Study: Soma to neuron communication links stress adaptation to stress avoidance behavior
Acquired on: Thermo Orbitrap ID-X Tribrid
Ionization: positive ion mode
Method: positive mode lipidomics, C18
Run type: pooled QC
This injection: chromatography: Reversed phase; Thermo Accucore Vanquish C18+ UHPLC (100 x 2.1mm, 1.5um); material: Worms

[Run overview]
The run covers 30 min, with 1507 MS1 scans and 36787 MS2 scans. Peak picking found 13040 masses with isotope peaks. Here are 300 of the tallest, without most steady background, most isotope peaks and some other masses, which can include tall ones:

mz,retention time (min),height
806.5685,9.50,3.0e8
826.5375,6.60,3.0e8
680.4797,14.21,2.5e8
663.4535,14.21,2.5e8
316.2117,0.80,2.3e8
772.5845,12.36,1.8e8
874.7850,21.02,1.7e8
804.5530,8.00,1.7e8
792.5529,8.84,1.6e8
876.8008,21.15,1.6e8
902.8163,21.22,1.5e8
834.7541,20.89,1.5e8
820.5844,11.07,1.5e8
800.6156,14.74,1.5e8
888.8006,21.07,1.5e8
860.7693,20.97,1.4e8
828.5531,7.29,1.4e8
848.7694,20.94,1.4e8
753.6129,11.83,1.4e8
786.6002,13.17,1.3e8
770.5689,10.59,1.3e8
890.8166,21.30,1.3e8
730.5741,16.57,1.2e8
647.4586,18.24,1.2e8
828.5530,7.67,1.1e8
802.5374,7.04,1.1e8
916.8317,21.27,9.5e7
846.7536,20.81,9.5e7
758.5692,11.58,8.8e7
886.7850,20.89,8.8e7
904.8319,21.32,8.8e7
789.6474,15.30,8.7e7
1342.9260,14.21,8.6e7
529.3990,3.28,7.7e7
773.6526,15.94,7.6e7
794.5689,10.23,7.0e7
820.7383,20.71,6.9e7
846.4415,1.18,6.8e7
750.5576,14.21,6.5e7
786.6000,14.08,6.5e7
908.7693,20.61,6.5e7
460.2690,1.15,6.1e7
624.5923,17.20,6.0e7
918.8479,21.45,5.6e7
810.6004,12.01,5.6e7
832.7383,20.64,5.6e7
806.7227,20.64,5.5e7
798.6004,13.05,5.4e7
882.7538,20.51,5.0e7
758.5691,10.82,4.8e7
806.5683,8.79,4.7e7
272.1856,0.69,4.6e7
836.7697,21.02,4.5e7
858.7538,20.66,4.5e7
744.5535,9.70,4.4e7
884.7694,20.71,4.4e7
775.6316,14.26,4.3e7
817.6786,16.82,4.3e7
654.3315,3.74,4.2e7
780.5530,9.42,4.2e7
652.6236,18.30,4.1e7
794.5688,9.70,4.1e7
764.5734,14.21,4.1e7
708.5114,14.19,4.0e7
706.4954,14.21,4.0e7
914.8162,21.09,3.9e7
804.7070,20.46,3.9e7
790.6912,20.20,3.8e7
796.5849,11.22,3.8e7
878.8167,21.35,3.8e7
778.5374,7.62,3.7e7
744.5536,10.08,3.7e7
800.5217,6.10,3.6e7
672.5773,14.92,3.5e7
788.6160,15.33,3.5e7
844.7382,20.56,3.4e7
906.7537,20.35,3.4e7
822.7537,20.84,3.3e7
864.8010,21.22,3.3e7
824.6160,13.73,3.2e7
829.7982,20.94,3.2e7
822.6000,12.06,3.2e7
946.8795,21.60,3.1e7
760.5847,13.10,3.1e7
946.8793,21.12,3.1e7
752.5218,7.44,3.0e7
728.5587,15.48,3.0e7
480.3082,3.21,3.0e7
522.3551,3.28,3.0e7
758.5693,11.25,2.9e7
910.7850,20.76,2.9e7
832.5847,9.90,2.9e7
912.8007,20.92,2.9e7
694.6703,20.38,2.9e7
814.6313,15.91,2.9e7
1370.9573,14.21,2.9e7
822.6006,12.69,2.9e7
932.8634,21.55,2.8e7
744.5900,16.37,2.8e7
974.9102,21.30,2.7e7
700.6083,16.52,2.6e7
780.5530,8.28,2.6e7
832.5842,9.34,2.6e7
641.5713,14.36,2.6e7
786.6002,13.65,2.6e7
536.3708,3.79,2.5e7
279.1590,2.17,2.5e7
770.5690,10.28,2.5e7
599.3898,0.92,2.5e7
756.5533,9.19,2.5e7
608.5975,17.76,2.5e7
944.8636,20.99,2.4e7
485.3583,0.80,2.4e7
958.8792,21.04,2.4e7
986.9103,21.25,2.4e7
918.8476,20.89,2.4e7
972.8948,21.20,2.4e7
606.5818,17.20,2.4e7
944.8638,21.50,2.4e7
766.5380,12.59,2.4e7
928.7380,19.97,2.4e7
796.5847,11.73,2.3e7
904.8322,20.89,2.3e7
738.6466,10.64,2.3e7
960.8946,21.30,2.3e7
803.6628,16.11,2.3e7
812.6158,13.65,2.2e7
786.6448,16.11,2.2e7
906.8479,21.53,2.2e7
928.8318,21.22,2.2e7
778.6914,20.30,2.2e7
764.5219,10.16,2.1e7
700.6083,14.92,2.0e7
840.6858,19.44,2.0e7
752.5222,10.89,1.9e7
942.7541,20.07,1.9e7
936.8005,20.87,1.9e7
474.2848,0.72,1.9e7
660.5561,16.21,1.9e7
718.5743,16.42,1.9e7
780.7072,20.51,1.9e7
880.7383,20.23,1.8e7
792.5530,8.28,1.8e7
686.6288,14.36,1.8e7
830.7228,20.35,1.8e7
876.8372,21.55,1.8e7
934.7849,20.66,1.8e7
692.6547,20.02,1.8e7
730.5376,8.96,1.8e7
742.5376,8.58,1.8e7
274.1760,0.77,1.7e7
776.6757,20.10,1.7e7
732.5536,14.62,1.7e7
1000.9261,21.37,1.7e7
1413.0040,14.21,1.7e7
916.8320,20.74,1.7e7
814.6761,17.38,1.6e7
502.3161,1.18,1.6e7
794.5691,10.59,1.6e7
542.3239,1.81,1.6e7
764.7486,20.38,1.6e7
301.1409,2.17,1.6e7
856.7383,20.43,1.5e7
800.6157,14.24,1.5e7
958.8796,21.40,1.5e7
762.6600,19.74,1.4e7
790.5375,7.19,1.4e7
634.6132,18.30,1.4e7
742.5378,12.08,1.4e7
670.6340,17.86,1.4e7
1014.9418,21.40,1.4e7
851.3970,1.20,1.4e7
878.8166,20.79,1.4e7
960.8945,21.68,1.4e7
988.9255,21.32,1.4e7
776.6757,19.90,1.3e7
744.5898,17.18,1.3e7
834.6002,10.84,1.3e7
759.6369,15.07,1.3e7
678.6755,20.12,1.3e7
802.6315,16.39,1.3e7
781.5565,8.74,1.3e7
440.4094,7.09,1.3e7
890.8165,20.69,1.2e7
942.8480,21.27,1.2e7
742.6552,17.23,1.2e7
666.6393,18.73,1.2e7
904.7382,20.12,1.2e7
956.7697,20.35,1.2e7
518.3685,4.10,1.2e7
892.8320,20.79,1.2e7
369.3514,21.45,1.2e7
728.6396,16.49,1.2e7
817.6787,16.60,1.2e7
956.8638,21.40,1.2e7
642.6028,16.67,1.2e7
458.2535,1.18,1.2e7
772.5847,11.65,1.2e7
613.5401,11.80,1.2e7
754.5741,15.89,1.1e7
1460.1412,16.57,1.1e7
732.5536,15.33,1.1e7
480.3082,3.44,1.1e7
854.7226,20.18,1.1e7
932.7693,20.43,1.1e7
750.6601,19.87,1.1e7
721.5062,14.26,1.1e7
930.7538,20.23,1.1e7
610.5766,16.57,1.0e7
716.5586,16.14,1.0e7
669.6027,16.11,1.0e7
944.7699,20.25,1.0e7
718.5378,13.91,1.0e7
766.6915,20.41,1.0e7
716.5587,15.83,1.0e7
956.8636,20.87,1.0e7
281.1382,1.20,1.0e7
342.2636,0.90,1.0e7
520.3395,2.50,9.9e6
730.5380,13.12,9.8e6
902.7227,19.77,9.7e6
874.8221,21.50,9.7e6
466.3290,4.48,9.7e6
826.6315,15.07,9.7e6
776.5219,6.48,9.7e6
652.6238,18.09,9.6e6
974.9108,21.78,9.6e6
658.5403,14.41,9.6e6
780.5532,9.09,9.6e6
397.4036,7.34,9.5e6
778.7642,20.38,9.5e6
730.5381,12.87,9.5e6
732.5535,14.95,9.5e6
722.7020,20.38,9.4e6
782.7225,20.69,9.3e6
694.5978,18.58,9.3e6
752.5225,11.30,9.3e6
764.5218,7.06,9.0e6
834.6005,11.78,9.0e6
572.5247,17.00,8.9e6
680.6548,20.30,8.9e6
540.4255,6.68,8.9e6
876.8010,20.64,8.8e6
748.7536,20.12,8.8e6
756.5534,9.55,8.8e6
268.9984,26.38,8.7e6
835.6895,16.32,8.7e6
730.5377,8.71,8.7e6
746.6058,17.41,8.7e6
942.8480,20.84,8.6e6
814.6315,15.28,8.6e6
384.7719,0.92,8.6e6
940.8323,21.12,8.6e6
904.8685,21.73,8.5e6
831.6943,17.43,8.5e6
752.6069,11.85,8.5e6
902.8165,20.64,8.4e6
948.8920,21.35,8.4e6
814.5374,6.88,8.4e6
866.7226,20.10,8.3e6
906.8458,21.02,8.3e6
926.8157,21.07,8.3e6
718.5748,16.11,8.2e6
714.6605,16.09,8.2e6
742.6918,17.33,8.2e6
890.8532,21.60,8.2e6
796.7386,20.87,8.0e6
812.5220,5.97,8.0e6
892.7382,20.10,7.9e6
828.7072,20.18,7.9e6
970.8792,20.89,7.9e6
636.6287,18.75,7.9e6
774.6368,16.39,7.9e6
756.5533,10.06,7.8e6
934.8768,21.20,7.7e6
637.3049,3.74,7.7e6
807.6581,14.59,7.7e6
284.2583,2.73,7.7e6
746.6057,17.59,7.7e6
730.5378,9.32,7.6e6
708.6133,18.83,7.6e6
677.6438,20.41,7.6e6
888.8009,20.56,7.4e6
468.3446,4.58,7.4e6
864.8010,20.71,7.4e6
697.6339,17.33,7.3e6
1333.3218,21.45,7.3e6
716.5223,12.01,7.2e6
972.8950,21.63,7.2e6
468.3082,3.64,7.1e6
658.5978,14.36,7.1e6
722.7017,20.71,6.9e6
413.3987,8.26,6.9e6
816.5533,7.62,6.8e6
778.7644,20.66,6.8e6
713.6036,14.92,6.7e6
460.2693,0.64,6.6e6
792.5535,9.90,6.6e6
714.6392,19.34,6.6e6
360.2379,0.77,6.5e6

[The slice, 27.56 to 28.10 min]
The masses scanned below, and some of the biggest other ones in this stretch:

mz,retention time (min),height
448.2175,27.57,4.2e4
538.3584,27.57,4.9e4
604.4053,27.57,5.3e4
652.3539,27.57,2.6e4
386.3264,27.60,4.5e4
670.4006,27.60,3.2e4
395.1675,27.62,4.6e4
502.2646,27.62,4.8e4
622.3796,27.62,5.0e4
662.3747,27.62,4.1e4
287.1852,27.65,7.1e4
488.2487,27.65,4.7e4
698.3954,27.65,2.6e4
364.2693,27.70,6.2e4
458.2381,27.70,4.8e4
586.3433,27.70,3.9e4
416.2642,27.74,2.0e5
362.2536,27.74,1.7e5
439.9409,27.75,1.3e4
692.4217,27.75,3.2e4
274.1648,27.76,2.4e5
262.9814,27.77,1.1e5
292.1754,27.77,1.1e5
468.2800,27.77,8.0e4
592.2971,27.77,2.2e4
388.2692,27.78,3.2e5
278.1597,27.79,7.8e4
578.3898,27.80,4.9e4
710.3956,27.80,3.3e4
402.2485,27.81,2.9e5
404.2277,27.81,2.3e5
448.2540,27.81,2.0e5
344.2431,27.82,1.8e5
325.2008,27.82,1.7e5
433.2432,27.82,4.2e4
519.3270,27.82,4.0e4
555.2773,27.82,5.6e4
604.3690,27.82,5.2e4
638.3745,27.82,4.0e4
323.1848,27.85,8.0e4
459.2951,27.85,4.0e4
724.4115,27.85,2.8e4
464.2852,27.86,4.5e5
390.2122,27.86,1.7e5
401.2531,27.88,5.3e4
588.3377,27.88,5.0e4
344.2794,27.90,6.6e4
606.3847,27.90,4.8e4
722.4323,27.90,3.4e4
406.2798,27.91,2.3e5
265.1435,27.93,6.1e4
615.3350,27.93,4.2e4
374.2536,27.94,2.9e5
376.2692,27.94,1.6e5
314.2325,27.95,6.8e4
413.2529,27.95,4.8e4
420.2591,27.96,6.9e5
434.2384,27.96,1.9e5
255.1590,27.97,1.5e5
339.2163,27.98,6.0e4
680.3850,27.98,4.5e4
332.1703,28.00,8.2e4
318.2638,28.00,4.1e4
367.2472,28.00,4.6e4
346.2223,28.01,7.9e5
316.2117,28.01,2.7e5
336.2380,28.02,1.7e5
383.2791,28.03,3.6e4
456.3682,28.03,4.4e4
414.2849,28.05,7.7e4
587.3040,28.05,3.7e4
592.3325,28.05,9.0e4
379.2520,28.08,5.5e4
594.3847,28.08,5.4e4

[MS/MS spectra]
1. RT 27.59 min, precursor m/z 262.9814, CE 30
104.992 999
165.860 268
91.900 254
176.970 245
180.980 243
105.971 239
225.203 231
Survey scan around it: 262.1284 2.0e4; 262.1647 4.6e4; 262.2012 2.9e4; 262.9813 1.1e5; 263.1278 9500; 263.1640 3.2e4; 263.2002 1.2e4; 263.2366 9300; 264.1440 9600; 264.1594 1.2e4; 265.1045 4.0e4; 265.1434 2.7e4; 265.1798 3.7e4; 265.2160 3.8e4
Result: Likely inorganic or metal-containing ion.

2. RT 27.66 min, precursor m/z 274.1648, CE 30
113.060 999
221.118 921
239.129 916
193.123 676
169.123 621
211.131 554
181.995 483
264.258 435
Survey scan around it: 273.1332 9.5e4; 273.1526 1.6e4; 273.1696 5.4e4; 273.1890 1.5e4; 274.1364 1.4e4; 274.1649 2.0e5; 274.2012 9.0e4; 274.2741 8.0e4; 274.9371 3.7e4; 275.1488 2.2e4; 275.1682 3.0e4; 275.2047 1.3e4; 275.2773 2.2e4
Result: Tentative composition C13H24NO5+. A better scan would help confirm this. The spectrum may be mixed.

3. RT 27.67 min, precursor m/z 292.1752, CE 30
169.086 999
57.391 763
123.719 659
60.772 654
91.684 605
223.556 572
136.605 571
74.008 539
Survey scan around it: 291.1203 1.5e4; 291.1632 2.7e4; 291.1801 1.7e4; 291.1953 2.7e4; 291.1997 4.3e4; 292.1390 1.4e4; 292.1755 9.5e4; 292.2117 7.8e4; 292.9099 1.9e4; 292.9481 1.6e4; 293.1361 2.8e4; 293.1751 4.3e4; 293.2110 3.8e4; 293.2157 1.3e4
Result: Tentative composition C13H26NO6+. Another ion of the same compound would help confirm this. Much of the strong signal is not assigned to this ion. The spectrum may be mixed.

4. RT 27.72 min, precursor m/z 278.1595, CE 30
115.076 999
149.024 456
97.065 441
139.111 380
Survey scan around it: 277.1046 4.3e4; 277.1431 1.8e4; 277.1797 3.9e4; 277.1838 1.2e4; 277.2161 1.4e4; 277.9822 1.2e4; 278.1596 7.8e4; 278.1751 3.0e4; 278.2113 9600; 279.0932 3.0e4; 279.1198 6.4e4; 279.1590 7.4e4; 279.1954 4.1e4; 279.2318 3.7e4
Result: Ion formula C12H24NO6+; adduct and structure open. Another ion of the same compound would help confirm this.
Peak formulas, by exact mass: 97.065: C6H9O+; 115.076: C6H11O2+; 139.111: C9H15O+; 149.024: C8H5O3+

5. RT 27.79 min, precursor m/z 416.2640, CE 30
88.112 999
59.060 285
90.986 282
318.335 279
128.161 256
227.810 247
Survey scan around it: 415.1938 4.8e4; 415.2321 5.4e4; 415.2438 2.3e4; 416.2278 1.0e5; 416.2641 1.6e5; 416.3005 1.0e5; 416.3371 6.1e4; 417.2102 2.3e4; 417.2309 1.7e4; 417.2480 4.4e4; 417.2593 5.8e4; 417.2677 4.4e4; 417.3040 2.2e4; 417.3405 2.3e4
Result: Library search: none. No confident formula. Small ions: 88.112 C5H14N+, 59.060 C2H7N2+. The spectrum may be mixed.

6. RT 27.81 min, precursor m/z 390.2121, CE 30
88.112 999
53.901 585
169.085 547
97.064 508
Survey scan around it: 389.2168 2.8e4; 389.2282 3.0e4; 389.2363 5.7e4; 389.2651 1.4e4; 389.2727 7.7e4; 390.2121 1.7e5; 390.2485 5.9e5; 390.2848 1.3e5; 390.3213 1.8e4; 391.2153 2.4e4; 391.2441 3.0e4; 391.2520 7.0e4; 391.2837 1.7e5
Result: Tentative composition C18H32NO8+. A better scan would help confirm this. The spectrum may be mixed.
Peak formulas, by exact mass: 88.112: C5H14N+; 97.064: C6H9O+; 169.085: C9H13O3+

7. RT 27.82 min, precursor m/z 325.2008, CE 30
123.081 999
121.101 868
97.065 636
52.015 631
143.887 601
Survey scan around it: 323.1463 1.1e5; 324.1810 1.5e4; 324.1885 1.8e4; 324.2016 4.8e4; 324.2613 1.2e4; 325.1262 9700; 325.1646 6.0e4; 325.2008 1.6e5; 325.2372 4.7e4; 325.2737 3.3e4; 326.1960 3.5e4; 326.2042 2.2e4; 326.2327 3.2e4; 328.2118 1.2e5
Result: Ion formula C18H29O5+; adduct and structure open. A better scan would help confirm this.
Peak formulas, by exact mass: 97.065: C6H9O+; 121.101: C9H13+; 123.081: C8H11O+

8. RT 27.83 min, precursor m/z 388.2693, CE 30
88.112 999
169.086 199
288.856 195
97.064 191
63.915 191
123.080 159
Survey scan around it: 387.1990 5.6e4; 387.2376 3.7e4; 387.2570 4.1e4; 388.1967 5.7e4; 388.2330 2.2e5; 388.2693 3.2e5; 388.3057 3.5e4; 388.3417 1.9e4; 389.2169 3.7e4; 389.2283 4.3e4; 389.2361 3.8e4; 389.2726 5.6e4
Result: Tentative composition C20H38NO6+. A better scan would help confirm this. The spectrum may be mixed.
Peak formulas, by exact mass: 88.112: C5H14N+; 97.064: C6H9O+; 123.080: C8H11O+; 169.086: C9H13O3+

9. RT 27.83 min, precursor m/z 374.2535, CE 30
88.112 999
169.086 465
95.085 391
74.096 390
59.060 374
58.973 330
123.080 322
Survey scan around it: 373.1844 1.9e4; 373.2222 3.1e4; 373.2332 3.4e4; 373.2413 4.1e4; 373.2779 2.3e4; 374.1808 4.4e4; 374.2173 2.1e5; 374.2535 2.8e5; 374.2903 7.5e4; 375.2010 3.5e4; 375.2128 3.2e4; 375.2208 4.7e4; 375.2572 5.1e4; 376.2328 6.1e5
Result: Tentative composition C19H36NO6+. A better scan would help confirm this. The spectrum may be mixed.
Peak formulas, by exact mass: 74.096: C4H12N+; 88.112: C5H14N+; 95.085: C7H11+; 123.080: C8H11O+; 169.086: C9H13O3+

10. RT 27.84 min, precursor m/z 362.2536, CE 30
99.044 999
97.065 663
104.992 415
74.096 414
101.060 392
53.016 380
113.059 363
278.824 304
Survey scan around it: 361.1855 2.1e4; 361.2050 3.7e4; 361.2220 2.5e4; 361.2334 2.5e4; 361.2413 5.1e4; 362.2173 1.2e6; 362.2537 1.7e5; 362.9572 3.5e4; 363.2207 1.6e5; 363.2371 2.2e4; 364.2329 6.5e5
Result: Tentative composition C18H36NO6+. The spectrum may be mixed.
Peak formulas, by exact mass: 74.096: C4H12N+; 97.065: C6H9O+; 99.044: C5H7O2+; 101.060: C5H9O2+; 113.059: C6H9O2+

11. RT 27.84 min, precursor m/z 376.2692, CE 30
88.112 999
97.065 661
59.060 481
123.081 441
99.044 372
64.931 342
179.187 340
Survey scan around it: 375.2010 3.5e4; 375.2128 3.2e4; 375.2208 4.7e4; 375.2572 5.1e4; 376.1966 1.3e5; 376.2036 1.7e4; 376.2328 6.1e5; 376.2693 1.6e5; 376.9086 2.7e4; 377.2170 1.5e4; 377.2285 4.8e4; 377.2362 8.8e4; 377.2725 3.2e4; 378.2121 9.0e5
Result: Tentative composition C19H38NO6+. A better scan would help confirm this. The spectrum may be mixed.
Peak formulas, by exact mass: 88.112: C5H14N+; 97.065: C6H9O+; 99.044: C5H7O2+; 123.081: C8H11O+

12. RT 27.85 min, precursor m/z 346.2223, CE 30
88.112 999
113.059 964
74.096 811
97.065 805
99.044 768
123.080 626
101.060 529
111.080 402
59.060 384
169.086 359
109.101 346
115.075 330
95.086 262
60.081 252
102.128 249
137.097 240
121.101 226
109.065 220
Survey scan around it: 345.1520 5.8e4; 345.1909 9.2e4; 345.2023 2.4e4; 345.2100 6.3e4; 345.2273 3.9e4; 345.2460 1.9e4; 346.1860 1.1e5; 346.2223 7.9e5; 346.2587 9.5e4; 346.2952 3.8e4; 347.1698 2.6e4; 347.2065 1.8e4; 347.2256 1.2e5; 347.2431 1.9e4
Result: Tentative composition C17H32NO6+. A better scan would help confirm this.
Peak formulas, by exact mass: 60.081: C3H10N+; 74.096: C4H12N+; 88.112: C5H14N+; 95.086: C7H11+; 97.065: C6H9O+; 99.044: C5H7O2+; 101.060: C5H9O2+; 102.128: C6H16N+; 109.065: C7H9O+; 109.101: C8H13+; 111.080: C7H11O+; 113.059: C6H9O2+; 115.075: C6H11O2+; 121.101: C9H13+; 123.080: C8H11O+; 137.097: C9H13O+; 169.086: C9H13O3+

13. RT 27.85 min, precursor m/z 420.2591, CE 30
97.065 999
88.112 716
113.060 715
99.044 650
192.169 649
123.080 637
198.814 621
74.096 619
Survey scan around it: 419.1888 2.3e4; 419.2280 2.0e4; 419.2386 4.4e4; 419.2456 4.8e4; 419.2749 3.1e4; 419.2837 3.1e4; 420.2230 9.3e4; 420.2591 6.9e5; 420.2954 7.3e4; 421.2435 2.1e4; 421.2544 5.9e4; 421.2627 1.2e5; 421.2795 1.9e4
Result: Tentative composition C20H38NO8+. A better scan would help confirm this.
Peak formulas, by exact mass: 74.096: C4H12N+; 88.112: C5H14N+; 97.065: C6H9O+; 99.044: C5H7O2+; 113.060: C6H9O2+; 123.080: C8H11O+

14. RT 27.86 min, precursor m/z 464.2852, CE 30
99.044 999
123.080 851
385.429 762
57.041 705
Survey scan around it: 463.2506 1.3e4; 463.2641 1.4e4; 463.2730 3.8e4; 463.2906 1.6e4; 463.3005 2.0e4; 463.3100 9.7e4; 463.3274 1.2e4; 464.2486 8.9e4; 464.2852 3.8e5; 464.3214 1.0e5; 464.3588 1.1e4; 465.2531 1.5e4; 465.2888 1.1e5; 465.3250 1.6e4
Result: Ion C22H42NO9+, likely [M+NH4]+ of C22H38O9; structure open. A better scan would help confirm this.
Peak formulas, by exact mass: 99.044: C5H7O2+; 123.080: C8H11O+

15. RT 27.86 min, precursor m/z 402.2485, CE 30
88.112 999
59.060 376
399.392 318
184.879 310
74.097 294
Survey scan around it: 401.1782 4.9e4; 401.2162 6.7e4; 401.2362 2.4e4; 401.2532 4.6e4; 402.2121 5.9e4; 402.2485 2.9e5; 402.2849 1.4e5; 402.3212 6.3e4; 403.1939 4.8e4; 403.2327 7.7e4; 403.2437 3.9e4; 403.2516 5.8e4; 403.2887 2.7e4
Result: Tentative composition C20H36NO7+. A better scan would help confirm this. The spectrum may be mixed.
Peak formulas, by exact mass: 74.097: C4H12N+; 88.112: C5H14N+

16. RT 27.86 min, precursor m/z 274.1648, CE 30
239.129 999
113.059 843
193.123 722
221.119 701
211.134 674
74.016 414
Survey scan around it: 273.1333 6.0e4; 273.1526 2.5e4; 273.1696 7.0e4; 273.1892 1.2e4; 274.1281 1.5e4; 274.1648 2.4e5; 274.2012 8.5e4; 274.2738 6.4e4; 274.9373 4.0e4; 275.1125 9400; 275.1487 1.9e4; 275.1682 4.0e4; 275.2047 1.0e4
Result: Ion C13H24NO5+, likely [M+NH4]+ of C13H20O5; structure open.

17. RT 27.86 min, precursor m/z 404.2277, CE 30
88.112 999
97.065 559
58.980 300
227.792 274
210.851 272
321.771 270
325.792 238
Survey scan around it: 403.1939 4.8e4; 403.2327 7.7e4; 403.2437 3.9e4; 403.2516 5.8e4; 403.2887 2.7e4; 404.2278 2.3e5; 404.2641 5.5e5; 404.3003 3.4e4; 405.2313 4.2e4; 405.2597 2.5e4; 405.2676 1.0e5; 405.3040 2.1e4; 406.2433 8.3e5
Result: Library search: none. No confident formula. Small ions: 97.065 C6H9O+, 88.112 C5H14N+. The spectrum may be mixed.

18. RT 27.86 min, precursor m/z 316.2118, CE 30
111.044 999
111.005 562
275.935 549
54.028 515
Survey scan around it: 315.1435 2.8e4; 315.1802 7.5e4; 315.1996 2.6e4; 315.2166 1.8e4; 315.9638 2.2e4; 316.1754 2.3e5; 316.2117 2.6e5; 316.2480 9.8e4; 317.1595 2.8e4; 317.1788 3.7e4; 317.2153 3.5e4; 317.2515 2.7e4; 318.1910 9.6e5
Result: Tentative composition C16H30NO5+. Much of the strong signal is not assigned to this ion. The spectrum may be mixed.

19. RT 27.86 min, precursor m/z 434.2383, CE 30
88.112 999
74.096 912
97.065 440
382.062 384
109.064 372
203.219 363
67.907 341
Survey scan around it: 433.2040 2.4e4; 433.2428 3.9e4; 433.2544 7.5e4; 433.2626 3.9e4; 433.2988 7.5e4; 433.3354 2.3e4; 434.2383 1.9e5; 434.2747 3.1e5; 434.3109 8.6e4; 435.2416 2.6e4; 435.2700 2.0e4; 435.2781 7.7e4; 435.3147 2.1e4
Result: Tentative composition C20H36NO9+. A better scan would help confirm this. The spectrum may be mixed.
Peak formulas, by exact mass: 74.096: C4H12N+; 88.112: C5H14N+; 97.065: C6H9O+; 109.064: C7H9O+

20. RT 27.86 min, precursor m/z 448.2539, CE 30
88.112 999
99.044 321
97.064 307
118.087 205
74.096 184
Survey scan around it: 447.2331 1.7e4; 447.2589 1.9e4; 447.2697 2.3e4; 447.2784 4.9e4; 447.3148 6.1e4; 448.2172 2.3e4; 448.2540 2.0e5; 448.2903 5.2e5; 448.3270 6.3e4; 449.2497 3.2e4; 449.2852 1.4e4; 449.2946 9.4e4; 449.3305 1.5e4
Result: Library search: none. No confident formula. Small ions: 99.044 C5H7O2+, 97.064 C6H9O+, 88.112 C5H14N+, 74.096 C4H12N+. The spectrum may be mixed.

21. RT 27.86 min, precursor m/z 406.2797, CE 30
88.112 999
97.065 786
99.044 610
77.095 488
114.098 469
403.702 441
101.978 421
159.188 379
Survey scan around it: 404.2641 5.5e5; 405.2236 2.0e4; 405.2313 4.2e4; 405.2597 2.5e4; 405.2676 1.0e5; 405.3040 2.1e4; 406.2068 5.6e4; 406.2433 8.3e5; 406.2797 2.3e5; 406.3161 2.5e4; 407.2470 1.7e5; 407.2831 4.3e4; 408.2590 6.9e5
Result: Tentative composition C20H40NO7+. A better scan would help confirm this. The spectrum may be mixed.
Peak formulas, by exact mass: 88.112: C5H14N+; 97.065: C6H9O+; 99.044: C5H7O2+

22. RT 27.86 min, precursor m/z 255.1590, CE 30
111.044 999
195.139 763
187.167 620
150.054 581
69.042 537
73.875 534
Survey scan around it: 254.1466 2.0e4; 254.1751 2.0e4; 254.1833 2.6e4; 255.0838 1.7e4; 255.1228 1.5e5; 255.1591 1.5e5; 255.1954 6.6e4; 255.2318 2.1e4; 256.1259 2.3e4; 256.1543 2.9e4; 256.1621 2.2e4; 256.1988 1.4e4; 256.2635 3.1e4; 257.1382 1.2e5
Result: Ion formula C14H23O4+; adduct and structure open. A better scan would help confirm this. The spectrum may be mixed.

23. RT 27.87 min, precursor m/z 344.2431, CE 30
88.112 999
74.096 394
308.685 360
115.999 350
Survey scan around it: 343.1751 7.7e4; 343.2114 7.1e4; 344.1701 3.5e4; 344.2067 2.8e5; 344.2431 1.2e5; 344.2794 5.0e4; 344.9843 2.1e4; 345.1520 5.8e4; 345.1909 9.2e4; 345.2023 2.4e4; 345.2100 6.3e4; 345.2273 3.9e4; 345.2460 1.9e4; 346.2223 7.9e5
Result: Tentative composition C18H34NO5+. A better scan would help confirm this. The spectrum may be mixed.
Peak formulas, by exact mass: 74.096: C4H12N+; 88.112: C5H14N+

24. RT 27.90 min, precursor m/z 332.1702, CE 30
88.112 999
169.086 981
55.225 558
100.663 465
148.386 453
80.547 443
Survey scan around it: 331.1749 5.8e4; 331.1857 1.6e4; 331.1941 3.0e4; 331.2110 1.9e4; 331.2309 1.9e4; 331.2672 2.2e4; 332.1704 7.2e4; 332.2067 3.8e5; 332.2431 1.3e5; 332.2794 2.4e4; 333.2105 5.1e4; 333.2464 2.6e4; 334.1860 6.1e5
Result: Tentative composition C15H26NO7+. The spectrum may be mixed.
Peak formulas, by exact mass: 88.112: C5H14N+; 169.086: C9H13O3+

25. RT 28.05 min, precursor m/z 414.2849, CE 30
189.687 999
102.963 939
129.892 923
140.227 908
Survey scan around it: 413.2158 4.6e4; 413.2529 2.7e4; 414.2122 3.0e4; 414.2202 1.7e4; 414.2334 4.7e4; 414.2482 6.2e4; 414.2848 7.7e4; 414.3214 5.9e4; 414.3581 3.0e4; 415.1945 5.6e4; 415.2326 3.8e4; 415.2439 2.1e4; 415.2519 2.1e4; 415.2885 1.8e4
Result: Tentative composition C22H40NO6+. Another ion of the same compound would help confirm this. Much of the strong signal is not assigned to this ion. The spectrum may be mixed.

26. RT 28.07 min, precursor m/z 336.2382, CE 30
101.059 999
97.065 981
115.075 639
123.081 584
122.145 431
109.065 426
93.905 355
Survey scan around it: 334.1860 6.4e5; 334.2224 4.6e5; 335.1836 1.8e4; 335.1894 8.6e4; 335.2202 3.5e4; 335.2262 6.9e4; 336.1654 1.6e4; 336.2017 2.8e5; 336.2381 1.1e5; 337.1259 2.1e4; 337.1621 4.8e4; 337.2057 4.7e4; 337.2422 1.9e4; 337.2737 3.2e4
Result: Ion formula C16H34NO6+; adduct and structure open.
Peak formulas, by exact mass: 97.065: C6H9O+; 101.059: C5H9O2+; 109.065: C7H9O+; 115.075: C6H11O2+; 123.081: C8H11O+

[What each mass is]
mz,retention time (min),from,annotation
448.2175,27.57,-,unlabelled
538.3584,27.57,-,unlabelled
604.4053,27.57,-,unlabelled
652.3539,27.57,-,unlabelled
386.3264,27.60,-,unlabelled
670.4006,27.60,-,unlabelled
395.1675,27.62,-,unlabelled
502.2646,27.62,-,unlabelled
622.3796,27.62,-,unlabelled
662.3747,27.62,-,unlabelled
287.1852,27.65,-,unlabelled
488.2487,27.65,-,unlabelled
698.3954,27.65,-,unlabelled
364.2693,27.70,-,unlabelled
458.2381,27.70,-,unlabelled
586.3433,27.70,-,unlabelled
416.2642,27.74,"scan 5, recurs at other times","unlabelled (perhaps background, or a peak's tail)"
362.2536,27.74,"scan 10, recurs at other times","tentatively C18H36NO6+ (the spectrum may be mixed) (perhaps background, or a peak's tail)"
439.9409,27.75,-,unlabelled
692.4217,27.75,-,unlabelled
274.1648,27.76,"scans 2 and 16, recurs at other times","probably C13H20O5 [M+NH4]+ (perhaps background, or a peak's tail)"
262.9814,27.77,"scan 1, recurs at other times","probably an inorganic or metal-containing ion (perhaps background, or a peak's tail)"
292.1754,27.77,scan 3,tentatively C13H26NO6+ (the spectrum may be mixed)
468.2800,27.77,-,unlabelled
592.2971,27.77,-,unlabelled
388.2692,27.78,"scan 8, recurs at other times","tentatively C20H38NO6+ (the spectrum may be mixed) (perhaps background, or a peak's tail)"
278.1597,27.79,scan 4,probably C12H24NO6+
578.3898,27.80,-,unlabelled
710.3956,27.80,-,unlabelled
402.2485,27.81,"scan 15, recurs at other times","tentatively C20H36NO7+ (the spectrum may be mixed) (perhaps background, or a peak's tail)"
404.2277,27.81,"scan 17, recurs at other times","unlabelled (perhaps background, or a peak's tail)"
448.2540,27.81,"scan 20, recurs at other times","unlabelled (perhaps background, or a peak's tail)"
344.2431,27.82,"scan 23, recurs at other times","tentatively C18H34NO5+ (the spectrum may be mixed) (perhaps background, or a peak's tail)"
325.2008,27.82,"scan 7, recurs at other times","probably C18H29O5+ (perhaps background, or a peak's tail)"
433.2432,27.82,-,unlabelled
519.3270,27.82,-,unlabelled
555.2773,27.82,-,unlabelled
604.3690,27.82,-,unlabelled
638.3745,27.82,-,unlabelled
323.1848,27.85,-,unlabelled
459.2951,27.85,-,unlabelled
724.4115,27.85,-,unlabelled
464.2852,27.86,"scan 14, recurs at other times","probably C22H38O9 [M+NH4]+ (perhaps background, or a peak's tail)"
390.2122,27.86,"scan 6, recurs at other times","tentatively C18H32NO8+ (the spectrum may be mixed) (perhaps background, or a peak's tail)"
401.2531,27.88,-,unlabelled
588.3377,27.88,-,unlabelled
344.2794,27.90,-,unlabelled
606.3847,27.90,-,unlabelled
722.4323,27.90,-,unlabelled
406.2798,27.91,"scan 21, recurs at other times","tentatively C20H40NO7+ (the spectrum may be mixed) (perhaps background, or a peak's tail)"
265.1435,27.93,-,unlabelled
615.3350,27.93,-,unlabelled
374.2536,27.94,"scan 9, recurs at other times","tentatively C19H36NO6+ (the spectrum may be mixed) (perhaps background, or a peak's tail)"
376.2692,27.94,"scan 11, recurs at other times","tentatively C19H38NO6+ (the spectrum may be mixed) (perhaps background, or a peak's tail)"
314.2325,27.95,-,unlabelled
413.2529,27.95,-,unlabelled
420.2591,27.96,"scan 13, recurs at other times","tentatively C20H38NO8+ (perhaps background, or a peak's tail)"
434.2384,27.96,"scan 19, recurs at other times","tentatively C20H36NO9+ (the spectrum may be mixed) (perhaps background, or a peak's tail)"
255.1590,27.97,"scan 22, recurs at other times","probably C14H23O4+ (the spectrum may be mixed) (perhaps background, or a peak's tail)"
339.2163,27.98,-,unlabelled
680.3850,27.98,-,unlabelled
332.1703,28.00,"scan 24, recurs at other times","tentatively C15H26NO7+ (the spectrum may be mixed) (perhaps background, or a peak's tail)"
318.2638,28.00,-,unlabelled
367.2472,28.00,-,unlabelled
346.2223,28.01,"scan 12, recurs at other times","tentatively C17H32NO6+ (perhaps background, or a peak's tail)"
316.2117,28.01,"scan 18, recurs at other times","tentatively C16H30NO5+ (the spectrum may be mixed) (perhaps background, or a peak's tail)"
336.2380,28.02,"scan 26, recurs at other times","C16H34NO6+ (perhaps background, or a peak's tail)"
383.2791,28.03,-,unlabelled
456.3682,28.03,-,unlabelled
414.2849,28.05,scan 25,tentatively C22H40NO6+ (the spectrum may be mixed)
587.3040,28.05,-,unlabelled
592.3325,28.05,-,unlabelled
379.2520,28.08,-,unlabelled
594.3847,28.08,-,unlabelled